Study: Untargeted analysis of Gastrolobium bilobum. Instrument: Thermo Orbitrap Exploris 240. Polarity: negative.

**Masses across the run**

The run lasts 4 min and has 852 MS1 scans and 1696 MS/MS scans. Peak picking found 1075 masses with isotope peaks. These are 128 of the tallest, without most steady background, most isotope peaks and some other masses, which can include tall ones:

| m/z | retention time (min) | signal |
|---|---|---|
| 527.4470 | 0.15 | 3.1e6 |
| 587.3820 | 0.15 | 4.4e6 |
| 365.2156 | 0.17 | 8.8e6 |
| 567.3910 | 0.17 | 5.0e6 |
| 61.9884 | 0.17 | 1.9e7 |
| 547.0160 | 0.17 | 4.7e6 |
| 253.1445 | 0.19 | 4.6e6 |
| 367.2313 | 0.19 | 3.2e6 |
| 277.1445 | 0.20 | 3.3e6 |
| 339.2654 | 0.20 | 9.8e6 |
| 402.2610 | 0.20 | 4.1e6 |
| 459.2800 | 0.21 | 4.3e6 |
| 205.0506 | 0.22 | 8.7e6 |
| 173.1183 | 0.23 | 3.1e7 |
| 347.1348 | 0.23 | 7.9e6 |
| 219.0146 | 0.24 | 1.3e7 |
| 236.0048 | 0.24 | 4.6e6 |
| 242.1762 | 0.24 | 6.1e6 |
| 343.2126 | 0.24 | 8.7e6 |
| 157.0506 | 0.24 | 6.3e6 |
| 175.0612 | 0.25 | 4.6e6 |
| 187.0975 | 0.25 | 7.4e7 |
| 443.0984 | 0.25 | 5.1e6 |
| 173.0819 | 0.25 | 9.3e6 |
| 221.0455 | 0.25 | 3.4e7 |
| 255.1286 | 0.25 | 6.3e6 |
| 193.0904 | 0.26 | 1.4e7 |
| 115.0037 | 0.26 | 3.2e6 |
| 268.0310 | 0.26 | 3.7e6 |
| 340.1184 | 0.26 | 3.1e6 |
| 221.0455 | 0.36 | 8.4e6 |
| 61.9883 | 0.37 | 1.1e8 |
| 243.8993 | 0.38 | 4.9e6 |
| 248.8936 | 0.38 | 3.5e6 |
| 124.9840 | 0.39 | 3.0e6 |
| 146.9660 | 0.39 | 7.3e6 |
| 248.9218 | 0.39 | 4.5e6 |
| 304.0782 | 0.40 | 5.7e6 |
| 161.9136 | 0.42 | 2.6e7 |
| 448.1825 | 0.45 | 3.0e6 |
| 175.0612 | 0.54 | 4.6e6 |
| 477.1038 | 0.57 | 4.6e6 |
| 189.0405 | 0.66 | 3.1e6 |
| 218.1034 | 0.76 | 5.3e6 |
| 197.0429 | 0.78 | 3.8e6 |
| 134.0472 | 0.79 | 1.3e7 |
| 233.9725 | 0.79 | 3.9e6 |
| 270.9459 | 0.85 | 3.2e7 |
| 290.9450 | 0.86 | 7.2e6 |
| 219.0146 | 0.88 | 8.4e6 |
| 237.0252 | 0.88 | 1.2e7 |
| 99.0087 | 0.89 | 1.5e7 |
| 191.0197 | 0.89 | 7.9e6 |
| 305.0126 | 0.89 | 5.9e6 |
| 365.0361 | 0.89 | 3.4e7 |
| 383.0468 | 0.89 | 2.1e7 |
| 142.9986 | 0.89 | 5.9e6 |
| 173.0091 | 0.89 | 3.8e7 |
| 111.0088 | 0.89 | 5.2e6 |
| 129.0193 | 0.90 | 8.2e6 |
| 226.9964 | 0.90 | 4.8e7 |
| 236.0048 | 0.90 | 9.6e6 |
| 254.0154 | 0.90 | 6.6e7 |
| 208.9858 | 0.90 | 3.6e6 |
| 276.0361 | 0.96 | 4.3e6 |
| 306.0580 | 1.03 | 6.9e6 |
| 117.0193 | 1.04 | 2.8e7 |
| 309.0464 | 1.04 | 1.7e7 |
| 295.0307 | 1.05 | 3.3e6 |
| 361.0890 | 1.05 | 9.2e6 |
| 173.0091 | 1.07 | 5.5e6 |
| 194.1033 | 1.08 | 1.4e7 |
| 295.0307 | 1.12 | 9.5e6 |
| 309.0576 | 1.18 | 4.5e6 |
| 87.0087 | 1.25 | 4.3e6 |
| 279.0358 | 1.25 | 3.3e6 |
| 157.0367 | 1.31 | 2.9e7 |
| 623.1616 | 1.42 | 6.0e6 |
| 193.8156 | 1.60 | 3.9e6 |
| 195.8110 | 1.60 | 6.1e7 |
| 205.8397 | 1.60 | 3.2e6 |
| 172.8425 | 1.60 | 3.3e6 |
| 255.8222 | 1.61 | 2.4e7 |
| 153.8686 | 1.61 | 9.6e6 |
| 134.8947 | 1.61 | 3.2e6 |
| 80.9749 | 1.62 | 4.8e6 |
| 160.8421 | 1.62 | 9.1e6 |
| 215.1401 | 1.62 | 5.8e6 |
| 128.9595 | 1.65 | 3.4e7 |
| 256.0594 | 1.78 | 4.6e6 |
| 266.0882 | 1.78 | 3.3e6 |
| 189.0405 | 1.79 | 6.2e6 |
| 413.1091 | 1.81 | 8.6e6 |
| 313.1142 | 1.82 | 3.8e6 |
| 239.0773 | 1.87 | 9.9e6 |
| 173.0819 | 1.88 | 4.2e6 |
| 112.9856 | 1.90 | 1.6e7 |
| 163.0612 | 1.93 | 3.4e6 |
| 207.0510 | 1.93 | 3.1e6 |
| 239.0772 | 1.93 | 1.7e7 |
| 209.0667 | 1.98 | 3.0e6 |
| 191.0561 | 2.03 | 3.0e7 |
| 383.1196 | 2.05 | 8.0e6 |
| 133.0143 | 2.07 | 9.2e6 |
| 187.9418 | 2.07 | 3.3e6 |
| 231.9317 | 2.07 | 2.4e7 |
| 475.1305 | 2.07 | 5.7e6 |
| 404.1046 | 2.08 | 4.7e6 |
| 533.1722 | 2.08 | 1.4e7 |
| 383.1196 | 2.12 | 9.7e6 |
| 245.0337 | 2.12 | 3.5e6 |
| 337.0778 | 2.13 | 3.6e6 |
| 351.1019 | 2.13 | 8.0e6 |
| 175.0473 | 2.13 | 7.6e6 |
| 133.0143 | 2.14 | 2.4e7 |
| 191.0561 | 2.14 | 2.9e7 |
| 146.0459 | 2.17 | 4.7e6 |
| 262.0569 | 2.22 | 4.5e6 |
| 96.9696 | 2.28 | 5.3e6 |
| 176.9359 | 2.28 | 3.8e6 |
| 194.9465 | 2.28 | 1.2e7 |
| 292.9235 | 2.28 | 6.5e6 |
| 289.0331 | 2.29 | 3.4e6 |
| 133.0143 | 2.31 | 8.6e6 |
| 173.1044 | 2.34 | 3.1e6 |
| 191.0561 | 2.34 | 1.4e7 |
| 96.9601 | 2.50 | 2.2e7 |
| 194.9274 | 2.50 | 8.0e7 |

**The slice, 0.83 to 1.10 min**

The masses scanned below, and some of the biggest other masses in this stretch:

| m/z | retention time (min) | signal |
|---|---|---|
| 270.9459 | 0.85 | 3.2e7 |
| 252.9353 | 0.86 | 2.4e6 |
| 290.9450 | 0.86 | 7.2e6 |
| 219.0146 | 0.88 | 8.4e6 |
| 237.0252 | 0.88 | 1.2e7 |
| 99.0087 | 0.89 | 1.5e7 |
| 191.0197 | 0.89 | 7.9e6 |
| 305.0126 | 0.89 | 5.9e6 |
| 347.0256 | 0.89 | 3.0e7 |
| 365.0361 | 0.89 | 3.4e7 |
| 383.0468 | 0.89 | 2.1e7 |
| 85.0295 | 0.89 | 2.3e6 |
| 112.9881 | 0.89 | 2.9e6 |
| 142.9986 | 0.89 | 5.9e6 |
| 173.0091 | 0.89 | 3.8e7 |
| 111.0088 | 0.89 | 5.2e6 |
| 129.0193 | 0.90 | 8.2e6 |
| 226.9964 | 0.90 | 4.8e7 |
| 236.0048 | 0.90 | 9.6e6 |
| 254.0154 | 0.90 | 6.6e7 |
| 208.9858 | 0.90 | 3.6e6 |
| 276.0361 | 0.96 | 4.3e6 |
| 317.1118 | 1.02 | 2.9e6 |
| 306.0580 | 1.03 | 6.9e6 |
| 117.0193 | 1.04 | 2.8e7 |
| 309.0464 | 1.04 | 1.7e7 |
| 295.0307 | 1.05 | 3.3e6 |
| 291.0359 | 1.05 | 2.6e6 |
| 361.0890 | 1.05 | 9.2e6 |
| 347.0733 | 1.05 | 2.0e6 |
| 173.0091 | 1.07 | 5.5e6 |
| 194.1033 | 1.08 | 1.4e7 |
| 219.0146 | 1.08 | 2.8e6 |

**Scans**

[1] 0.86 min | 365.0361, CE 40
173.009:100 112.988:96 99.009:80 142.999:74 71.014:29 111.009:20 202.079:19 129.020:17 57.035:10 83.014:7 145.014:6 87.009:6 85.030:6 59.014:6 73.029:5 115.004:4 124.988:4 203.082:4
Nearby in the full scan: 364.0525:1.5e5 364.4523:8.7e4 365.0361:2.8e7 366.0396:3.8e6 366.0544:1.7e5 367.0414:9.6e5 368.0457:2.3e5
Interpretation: Composition C12H13O13-; not identified further. Another ion of the same compound would help confirm this. (p = 0.97).
Annotated peaks: m/z 173.009 C6H5O6- (C6H8O7 lost); m/z 145.014 C5H5O5-; m/z 142.999 C5H3O5-; m/z 129.020 C5H5O4-; m/z 115.004 C4H3O4-; m/z 112.988 C4HO4-; m/z 111.009 C5H3O3-; m/z 99.009 C4H3O3-; m/z 87.009 C3H3O3-; m/z 85.030 C4H5O2-; m/z 83.014 C4H3O2-; m/z 73.029 C3H5O2-; m/z 71.014 C3H3O2-; m/z 59.014 C2H3O2-; m/z 57.035 C3H5O-

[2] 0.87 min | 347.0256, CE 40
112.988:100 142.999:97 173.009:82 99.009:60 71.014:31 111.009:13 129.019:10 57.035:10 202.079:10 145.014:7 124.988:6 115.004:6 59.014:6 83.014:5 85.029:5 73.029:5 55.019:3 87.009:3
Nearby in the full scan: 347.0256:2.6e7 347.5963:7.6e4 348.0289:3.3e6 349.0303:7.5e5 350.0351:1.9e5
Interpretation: Composition C12H11O12-; not identified further. (p = 0.99).
Annotated peaks: m/z 173.009 C6H5O6- (C6H6O6 lost); m/z 145.014 C5H5O5-; m/z 142.999 C5H3O5-; m/z 129.019 C5H5O4-; m/z 115.004 C4H3O4-; m/z 112.988 C4HO4-; m/z 111.009 C5H3O3-; m/z 99.009 C4H3O3-; m/z 85.029 C4H5O2-; m/z 83.014 C4H3O2-; m/z 73.029 C3H5O2-; m/z 71.014 C3H3O2-; m/z 59.014 C2H3O2-; m/z 57.035 C3H5O-

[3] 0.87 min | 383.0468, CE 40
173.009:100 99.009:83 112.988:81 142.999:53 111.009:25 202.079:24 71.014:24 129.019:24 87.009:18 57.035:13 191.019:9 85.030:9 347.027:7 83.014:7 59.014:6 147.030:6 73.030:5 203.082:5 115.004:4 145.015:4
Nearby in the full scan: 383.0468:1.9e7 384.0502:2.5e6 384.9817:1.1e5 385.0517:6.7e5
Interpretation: Ion formula probably C12H15O14-. (p = 0.82).
Chance of each structure for C6H8O7 [2M-H]-: 0.19 5-[(1S)-1,2-dihydroxyethyl]-3,4,5-trihydroxyfuran-2-one, O=C1OC(O)(C(O)CO)C(O)=C1O; 0.15 5-[(1S)-1,2-dihydroxyethyl]-3,3-dihydroxyoxolane-2,4-dione, O=C1OC(C(O)CO)C(=O)C1(O)O; 0.05 1-(hydroxymethyl)ethane-1,1,2-tricarboxylic acid, O=C(O)CC(CO)(C(=O)O)C(=O)O; 0.61 not listed
Annotated peaks: m/z 191.019 C6H7O7- (C6H8O7 lost); m/z 173.009 C6H5O6-; m/z 147.030 C5H7O5-; m/z 142.999 C5H3O5-; m/z 129.019 C5H5O4-; m/z 115.004 C4H3O4-; m/z 112.988 C4HO4-; m/z 111.009 C5H3O3-; m/z 99.009 C4H3O3-; m/z 87.009 C3H3O3-; m/z 85.030 C4H5O2-; m/z 83.014 C4H3O2-; m/z 73.030 C3H5O2-; m/z 71.014 C3H3O2-; m/z 59.014 C2H3O2-; m/z 57.035 C3H5O-

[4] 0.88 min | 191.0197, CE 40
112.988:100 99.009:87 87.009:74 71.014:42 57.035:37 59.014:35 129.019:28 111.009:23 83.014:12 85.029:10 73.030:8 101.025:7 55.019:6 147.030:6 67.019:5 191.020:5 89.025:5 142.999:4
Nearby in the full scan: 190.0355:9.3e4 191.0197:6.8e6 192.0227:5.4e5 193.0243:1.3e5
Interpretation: C6H7O7-; most likely C6H8O7 as [M-H]-. No structure assigned. (p = 0.98).
Chance of each structure for C6H8O7 [M-H]-: 0.06 5-[(1S)-1,2-dihydroxyethyl]-3,3-dihydroxyoxolane-2,4-dione, O=C1OC(C(O)CO)C(=O)C1(O)O; 0.04 5-[(1S)-1,2-dihydroxyethyl]-3,4,5-trihydroxyfuran-2-one, O=C1OC(O)(C(O)CO)C(O)=C1O; 0.90 not listed
Annotated peaks: m/z 191.020 precursor; m/z 147.030 C5H7O5- (CO2 lost); m/z 129.019 C5H5O4- (CH2O3 lost); m/z 112.988 C4HO4- (C2H6O3 lost); m/z 111.009 C5H3O3- (CH4O4 lost); m/z 101.025 C4H5O3- (C2H2O4 lost); m/z 99.009 C4H3O3- (C2H4O4 lost); m/z 89.025 C3H5O3- (C3H2O4 lost); m/z 87.009 C3H3O3- (C3H4O4 lost); m/z 85.029 C4H5O2- (C2H2O5 lost); m/z 83.014 C4H3O2- (C2H4O5 lost); m/z 73.030 C3H5O2- (C3H2O5 lost); m/z 71.014 C3H3O2- (C3H4O5 lost); m/z 67.019 C4H3O- (C2H4O6 lost); m/z 59.014 C2H3O2- (C4H4O5 lost); m/z 57.035 C3H5O- (C3H2O6 lost); m/z 55.019 C3H3O- (C3H4O6 lost)

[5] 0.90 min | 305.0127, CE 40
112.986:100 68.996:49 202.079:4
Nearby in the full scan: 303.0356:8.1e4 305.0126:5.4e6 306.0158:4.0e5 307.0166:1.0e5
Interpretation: Elutes with scan 4, and together they fit one molecule, C6H8O7, as [M-H]- there and [M+CF3COO]- here. The ion is then C8H8F3O9-.
Annotated peaks: m/z 112.986 C2F3O2- (C6H8O7 lost); m/z 68.996 CF3-

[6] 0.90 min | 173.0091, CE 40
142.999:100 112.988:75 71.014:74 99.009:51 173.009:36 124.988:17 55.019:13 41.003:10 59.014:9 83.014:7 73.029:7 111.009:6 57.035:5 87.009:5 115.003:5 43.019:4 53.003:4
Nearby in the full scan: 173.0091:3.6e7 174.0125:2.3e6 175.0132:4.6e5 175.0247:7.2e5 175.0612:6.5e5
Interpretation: Elutes with scan 4, and together they fit one molecule, C6H8O7, as [M-H]- there and [M-H-H2O]- here. Without that clue: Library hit: Dehydroascorbic acid; C6H6O6; [M-H]-; O=C1OC(C(O)CO)C(=O)C1=O.
Annotated peaks: m/z 173.009 precursor; m/z 142.999 C5H3O5- (CH2O lost); m/z 115.003 C4H3O4- (C2H2O2 lost); m/z 112.988 C4HO4- (piece *C1OC(=O)C(=O)C1=O); m/z 111.009 C5H3O3- (CH2O3 lost); m/z 99.009 C4H3O3- (C2H2O3 lost); m/z 87.009 C3H3O3- (C3H2O3 lost); m/z 83.014 C4H3O2- (C2H2O4 lost); m/z 73.029 C3H5O2- (C3O4 lost); m/z 71.014 C3H3O2- (C3H2O4 lost); m/z 59.014 C2H3O2- acetate or sugar cross-ring ion; m/z 57.035 C3H5O- (C3O5 lost); m/z 55.019 C3H3O- (C3H2O5 lost); m/z 53.003 C3HO- (C3H4O5 lost)

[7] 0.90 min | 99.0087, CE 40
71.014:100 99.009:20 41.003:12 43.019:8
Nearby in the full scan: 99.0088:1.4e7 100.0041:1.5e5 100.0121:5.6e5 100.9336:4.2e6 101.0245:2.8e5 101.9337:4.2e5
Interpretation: Elutes with scan 6, which has this ion among its fragments, so it may be a piece formed before the scan. Going by this scan only: C4H3O3-; most likely C4H4O3 as [M-H]-. No structure assigned. (p = 0.98).
Chance of each structure for C4H4O3 [M-H]-: 0.18 2-(hydroxymethylidene)propanedial, O=CC(C=O)=CO; 0.04 2-hydroxyfuran-3-one, O=C1C=COC1O; 0.78 not listed
Annotated peaks: m/z 99.009 precursor; m/z 71.014 C3H3O2- (CO lost); m/z 43.019 C2H3O- (C2O2 lost); m/z 41.003 C2HO- (C2H2O2 lost)

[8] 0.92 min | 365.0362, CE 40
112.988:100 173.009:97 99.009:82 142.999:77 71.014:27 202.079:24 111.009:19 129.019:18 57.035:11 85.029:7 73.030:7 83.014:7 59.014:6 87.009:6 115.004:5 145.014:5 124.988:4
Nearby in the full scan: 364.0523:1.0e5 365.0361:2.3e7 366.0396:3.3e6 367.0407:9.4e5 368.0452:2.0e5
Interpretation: Composition C12H13O13-; not identified further. Another ion of the same compound would help confirm this. (p = 0.96).
Annotated peaks: m/z 173.009 C6H5O6- (C6H8O7 lost); m/z 145.014 C5H5O5-; m/z 142.999 C5H3O5-; m/z 129.019 C5H5O4-; m/z 115.004 C4H3O4-; m/z 112.988 C4HO4-; m/z 111.009 C5H3O3-; m/z 99.009 C4H3O3-; m/z 87.009 C3H3O3-; m/z 85.029 C4H5O2-; m/z 83.014 C4H3O2-; m/z 73.030 C3H5O2-; m/z 71.014 C3H3O2-; m/z 59.014 C2H3O2-; m/z 57.035 C3H5O-

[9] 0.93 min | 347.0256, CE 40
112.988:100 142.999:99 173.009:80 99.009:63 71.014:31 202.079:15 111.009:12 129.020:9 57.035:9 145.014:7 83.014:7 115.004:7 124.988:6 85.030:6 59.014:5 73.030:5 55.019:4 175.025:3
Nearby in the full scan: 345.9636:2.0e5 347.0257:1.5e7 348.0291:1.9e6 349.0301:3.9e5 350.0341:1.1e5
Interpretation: Appears at about the same time as scan 6, and the two masses fit one molecule, C6H6O6, as [M-H]- there and [2M-H]- here. That would make the ion C12H11O12-.
Annotated peaks: m/z 173.009 C6H5O6- (C6H6O6 lost); m/z 145.014 C5H5O5-; m/z 142.999 C5H3O5-; m/z 129.020 C5H5O4-; m/z 115.004 C4H3O4-; m/z 112.988 C4HO4-; m/z 111.009 C5H3O3-; m/z 99.009 C4H3O3-; m/z 85.030 C4H5O2-; m/z 83.014 C4H3O2-; m/z 73.030 C3H5O2-; m/z 71.014 C3H3O2-; m/z 59.014 C2H3O2-; m/z 57.035 C3H5O-

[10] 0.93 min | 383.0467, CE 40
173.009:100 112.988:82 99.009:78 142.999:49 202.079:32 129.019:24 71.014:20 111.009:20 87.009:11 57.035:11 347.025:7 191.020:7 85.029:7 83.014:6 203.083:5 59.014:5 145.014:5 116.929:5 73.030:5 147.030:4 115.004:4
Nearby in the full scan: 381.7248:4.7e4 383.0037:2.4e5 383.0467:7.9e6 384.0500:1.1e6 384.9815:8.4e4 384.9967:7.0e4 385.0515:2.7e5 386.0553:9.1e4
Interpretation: Appears at about the same time as scan 4, and the two masses fit one molecule, C6H8O7, as [M-H]- there and [2M-H]- here. That would make the ion C12H15O14-.
Chance of each structure for C6H8O7 [2M-H]-: 0.19 5-[(1S)-1,2-dihydroxyethyl]-3,4,5-trihydroxyfuran-2-one, O=C1OC(O)(C(O)CO)C(O)=C1O; 0.15 5-[(1S)-1,2-dihydroxyethyl]-3,3-dihydroxyoxolane-2,4-dione, O=C1OC(C(O)CO)C(=O)C1(O)O; 0.05 1-(hydroxymethyl)ethane-1,1,2-tricarboxylic acid, O=C(O)CC(CO)(C(=O)O)C(=O)O; 0.61 not listed
Annotated peaks: m/z 347.025 C12H11O12- (2 H2O lost); m/z 191.020 C6H7O7- (C6H8O7 lost); m/z 173.009 C6H5O6-; m/z 147.030 C5H7O5-; m/z 145.014 C5H5O5-; m/z 142.999 C5H3O5-; m/z 129.019 C5H5O4-; m/z 112.988 C4HO4-; m/z 111.009 C5H3O3-; m/z 99.009 C4H3O3-; m/z 87.009 C3H3O3-; m/z 85.029 C4H5O2-; m/z 83.014 C4H3O2-; m/z 73.030 C3H5O2-; m/z 71.014 C3H3O2-; m/z 59.014 C2H3O2-; m/z 57.035 C3H5O-

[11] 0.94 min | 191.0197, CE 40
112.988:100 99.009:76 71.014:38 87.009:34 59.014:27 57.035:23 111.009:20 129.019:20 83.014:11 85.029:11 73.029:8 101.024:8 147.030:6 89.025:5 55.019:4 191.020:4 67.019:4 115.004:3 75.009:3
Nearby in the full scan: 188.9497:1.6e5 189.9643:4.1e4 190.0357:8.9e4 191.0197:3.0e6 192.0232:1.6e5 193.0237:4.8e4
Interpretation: Composition C6H7O7-; not identified further. (p = 1.00).
Annotated peaks: m/z 191.020 precursor; m/z 147.030 C5H7O5- (CO2 lost); m/z 129.019 C5H5O4- (CH2O3 lost); m/z 112.988 C4HO4- (C2H6O3 lost); m/z 111.009 C5H3O3- (CH4O4 lost); m/z 101.024 C4H5O3- (C2H2O4 lost); m/z 99.009 C4H3O3- (C2H4O4 lost); m/z 89.025 C3H5O3- (C3H2O4 lost); m/z 87.009 C3H3O3- (C3H4O4 lost); m/z 85.029 C4H5O2- (C2H2O5 lost); m/z 83.014 C4H3O2- (C2H4O5 lost); m/z 73.029 C3H5O2- (C3H2O5 lost); m/z 71.014 C3H3O2- (C3H4O5 lost); m/z 59.014 C2H3O2- (C4H4O5 lost); m/z 57.035 C3H5O- (C3H2O6 lost); m/z 55.019 C3H3O- (C3H4O6 lost)

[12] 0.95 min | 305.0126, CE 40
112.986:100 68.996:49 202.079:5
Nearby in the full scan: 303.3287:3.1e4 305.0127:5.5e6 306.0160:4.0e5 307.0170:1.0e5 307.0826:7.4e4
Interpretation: Elutes with scan 4, and the two masses fit one molecule, C6H8O7, as [M-H]- there and [M+CF3COO]- here. The ion is then C8H8F3O9-.
Annotated peaks: m/z 112.986 C2F3O2- (C6H8O7 lost); m/z 68.996 CF3-

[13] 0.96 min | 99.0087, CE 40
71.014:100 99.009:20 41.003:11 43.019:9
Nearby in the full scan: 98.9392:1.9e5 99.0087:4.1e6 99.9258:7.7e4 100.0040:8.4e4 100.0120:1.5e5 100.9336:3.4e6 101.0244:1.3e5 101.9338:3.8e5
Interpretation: Elutes with scan 6, which has this ion among its fragments, so it may be a piece broken off in the ion source. Without that clue: Composition C4H3O3-; not identified further. May be an in-source fragment. (p = 1.00).
Annotated peaks: m/z 99.009 precursor; m/z 71.014 C3H3O2- (CO lost); m/z 43.019 C2H3O- (C2O2 lost); m/z 41.003 C2HO- (C2H2O2 lost)

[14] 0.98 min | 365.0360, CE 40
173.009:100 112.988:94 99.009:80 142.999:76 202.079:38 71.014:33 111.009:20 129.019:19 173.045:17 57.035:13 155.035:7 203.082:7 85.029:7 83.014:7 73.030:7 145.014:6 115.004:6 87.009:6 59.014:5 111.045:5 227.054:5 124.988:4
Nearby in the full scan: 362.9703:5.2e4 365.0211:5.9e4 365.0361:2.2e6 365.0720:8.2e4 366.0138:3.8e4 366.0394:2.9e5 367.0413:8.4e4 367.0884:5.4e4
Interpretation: Composition C12H13O13-; not identified further. Another ion of the same compound would help confirm this. (p = 0.94).
Annotated peaks: m/z 173.045 C7H9O5- (C5H4O8 lost); m/z 173.009 C6H5O6- (C6H8O7 lost); m/z 155.035 C7H7O4-; m/z 145.014 C5H5O5-; m/z 142.999 C5H3O5-; m/z 129.019 C5H5O4-; m/z 115.004 C4H3O4-; m/z 112.988 C4HO4-; m/z 111.045 C6H7O2-; m/z 111.009 C5H3O3-; m/z 99.009 C4H3O3-; m/z 87.009 C3H3O3-; m/z 85.029 C4H5O2-; m/z 83.014 C4H3O2-; m/z 73.030 C3H5O2-; m/z 71.014 C3H3O2-; m/z 59.014 C2H3O2-; m/z 57.035 C3H5O-

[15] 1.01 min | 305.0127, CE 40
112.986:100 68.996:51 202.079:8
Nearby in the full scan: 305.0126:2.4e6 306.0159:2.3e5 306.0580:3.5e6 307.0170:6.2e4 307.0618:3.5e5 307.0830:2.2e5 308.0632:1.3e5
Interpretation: Appears at about the same time as scan 4, and the two masses fit one molecule, C6H8O7, as [M-H]- there and [M+CF3COO]- here. That would make the ion C8H8F3O9-.
Annotated peaks: m/z 112.986 C2F3O2- (C6H8O7 lost); m/z 68.996 CF3-

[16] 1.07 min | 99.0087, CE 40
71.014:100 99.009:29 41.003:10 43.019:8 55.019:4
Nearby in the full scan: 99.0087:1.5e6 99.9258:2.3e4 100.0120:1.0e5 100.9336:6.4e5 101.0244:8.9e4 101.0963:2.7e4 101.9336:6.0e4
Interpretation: Comes out with scan 6, which has this ion among its fragments, so it may be a piece broken off in the ion source. Without that clue: Composition C4H3O3-; not identified further. May be an in-source fragment. (p = 1.00).
Annotated peaks: m/z 99.009 precursor; m/z 71.014 C3H3O2- (CO lost); m/z 43.019 C2H3O- (C2O2 lost); m/z 41.003 C2HO- (C2H2O2 lost)

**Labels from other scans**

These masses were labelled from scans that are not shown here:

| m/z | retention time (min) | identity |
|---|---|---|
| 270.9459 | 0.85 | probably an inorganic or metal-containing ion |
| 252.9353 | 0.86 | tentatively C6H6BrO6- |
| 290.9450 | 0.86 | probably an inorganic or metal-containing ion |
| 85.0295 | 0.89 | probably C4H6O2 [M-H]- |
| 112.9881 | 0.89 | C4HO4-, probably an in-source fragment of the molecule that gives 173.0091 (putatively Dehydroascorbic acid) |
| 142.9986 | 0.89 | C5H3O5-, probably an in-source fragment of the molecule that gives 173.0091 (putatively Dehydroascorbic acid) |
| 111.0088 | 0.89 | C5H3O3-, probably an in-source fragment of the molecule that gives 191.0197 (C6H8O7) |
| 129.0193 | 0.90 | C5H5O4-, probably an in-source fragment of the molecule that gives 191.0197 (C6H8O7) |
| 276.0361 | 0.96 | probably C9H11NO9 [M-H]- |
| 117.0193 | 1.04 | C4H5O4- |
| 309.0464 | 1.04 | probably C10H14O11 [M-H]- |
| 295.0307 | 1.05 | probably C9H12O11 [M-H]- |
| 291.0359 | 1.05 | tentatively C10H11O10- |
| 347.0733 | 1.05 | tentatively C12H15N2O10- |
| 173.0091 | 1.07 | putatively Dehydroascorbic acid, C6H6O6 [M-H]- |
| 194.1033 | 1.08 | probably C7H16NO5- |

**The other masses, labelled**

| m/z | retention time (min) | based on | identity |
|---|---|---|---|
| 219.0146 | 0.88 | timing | probably [M+HCOO]- of the molecule that gives 173.0091 (putatively Dehydroascorbic acid) |
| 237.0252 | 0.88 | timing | probably [M+HCOO]- of the molecule that gives 191.0197 (C6H8O7) |
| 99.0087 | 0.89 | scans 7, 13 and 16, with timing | C4H3O3-, probably an in-source fragment of the molecule that gives 173.0091 (putatively Dehydroascorbic acid) |
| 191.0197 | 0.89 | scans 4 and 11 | probably C6H8O7 [M-H]- |
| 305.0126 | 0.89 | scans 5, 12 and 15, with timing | probably [M+CF3COO]- of the molecule that gives 191.0197 (C6H8O7) |
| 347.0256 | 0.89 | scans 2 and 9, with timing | probably [2M-H]- of the molecule that gives 173.0091 (putatively Dehydroascorbic acid) |
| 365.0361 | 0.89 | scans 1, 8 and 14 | probably C12H13O13- |
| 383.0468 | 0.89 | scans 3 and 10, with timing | probably [2M-H]- of the molecule that gives 191.0197 (C6H8O7) |
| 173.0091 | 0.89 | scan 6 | putatively Dehydroascorbic acid, C6H6O6 [M-H]- |
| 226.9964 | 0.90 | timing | probably [M+Cl]- of the molecule that gives 191.0197 (C6H8O7) |
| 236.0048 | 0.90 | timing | probably [M+NO3]- of the molecule that gives 173.0091 (putatively Dehydroascorbic acid) |
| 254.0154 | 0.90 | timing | probably [M+NO3]- of the molecule that gives 191.0197 (C6H8O7) |
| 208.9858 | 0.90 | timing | probably [M+Cl]- of the molecule that gives 173.0091 (putatively Dehydroascorbic acid) |
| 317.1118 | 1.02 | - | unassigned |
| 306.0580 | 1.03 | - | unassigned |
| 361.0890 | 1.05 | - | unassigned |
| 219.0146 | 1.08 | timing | probably [M+HCOO]- of the molecule that gives 173.0091 (putatively Dehydroascorbic acid) |

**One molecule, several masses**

- At 0.89 min, 8 masses probably come from one molecule, C6H8O7: 191.0197 [M-H]-, 237.0252 [M+HCOO]-, 226.9964 [M+Cl]-, 254.0154 [M+NO3]-, 305.0126 [M+CF3COO]-, 383.0468 [2M-H]-, 111.0088 fragment and 129.0193 fragment.
- At 0.89 min, 8 masses probably come from one molecule, putatively Dehydroascorbic acid (C6H6O6): 173.0091 [M-H]-, 219.0146 [M+HCOO]-, 208.9858 [M+Cl]-, 236.0048 [M+NO3]-, 347.0256 [2M-H]-, 99.0087 fragment, 112.9881 fragment and 142.9986 fragment.
- At 1.07 min, 2 masses probably come from one molecule, putatively Dehydroascorbic acid (C6H6O6): 173.0091 [M-H]- and 219.0146 [M+HCOO]-.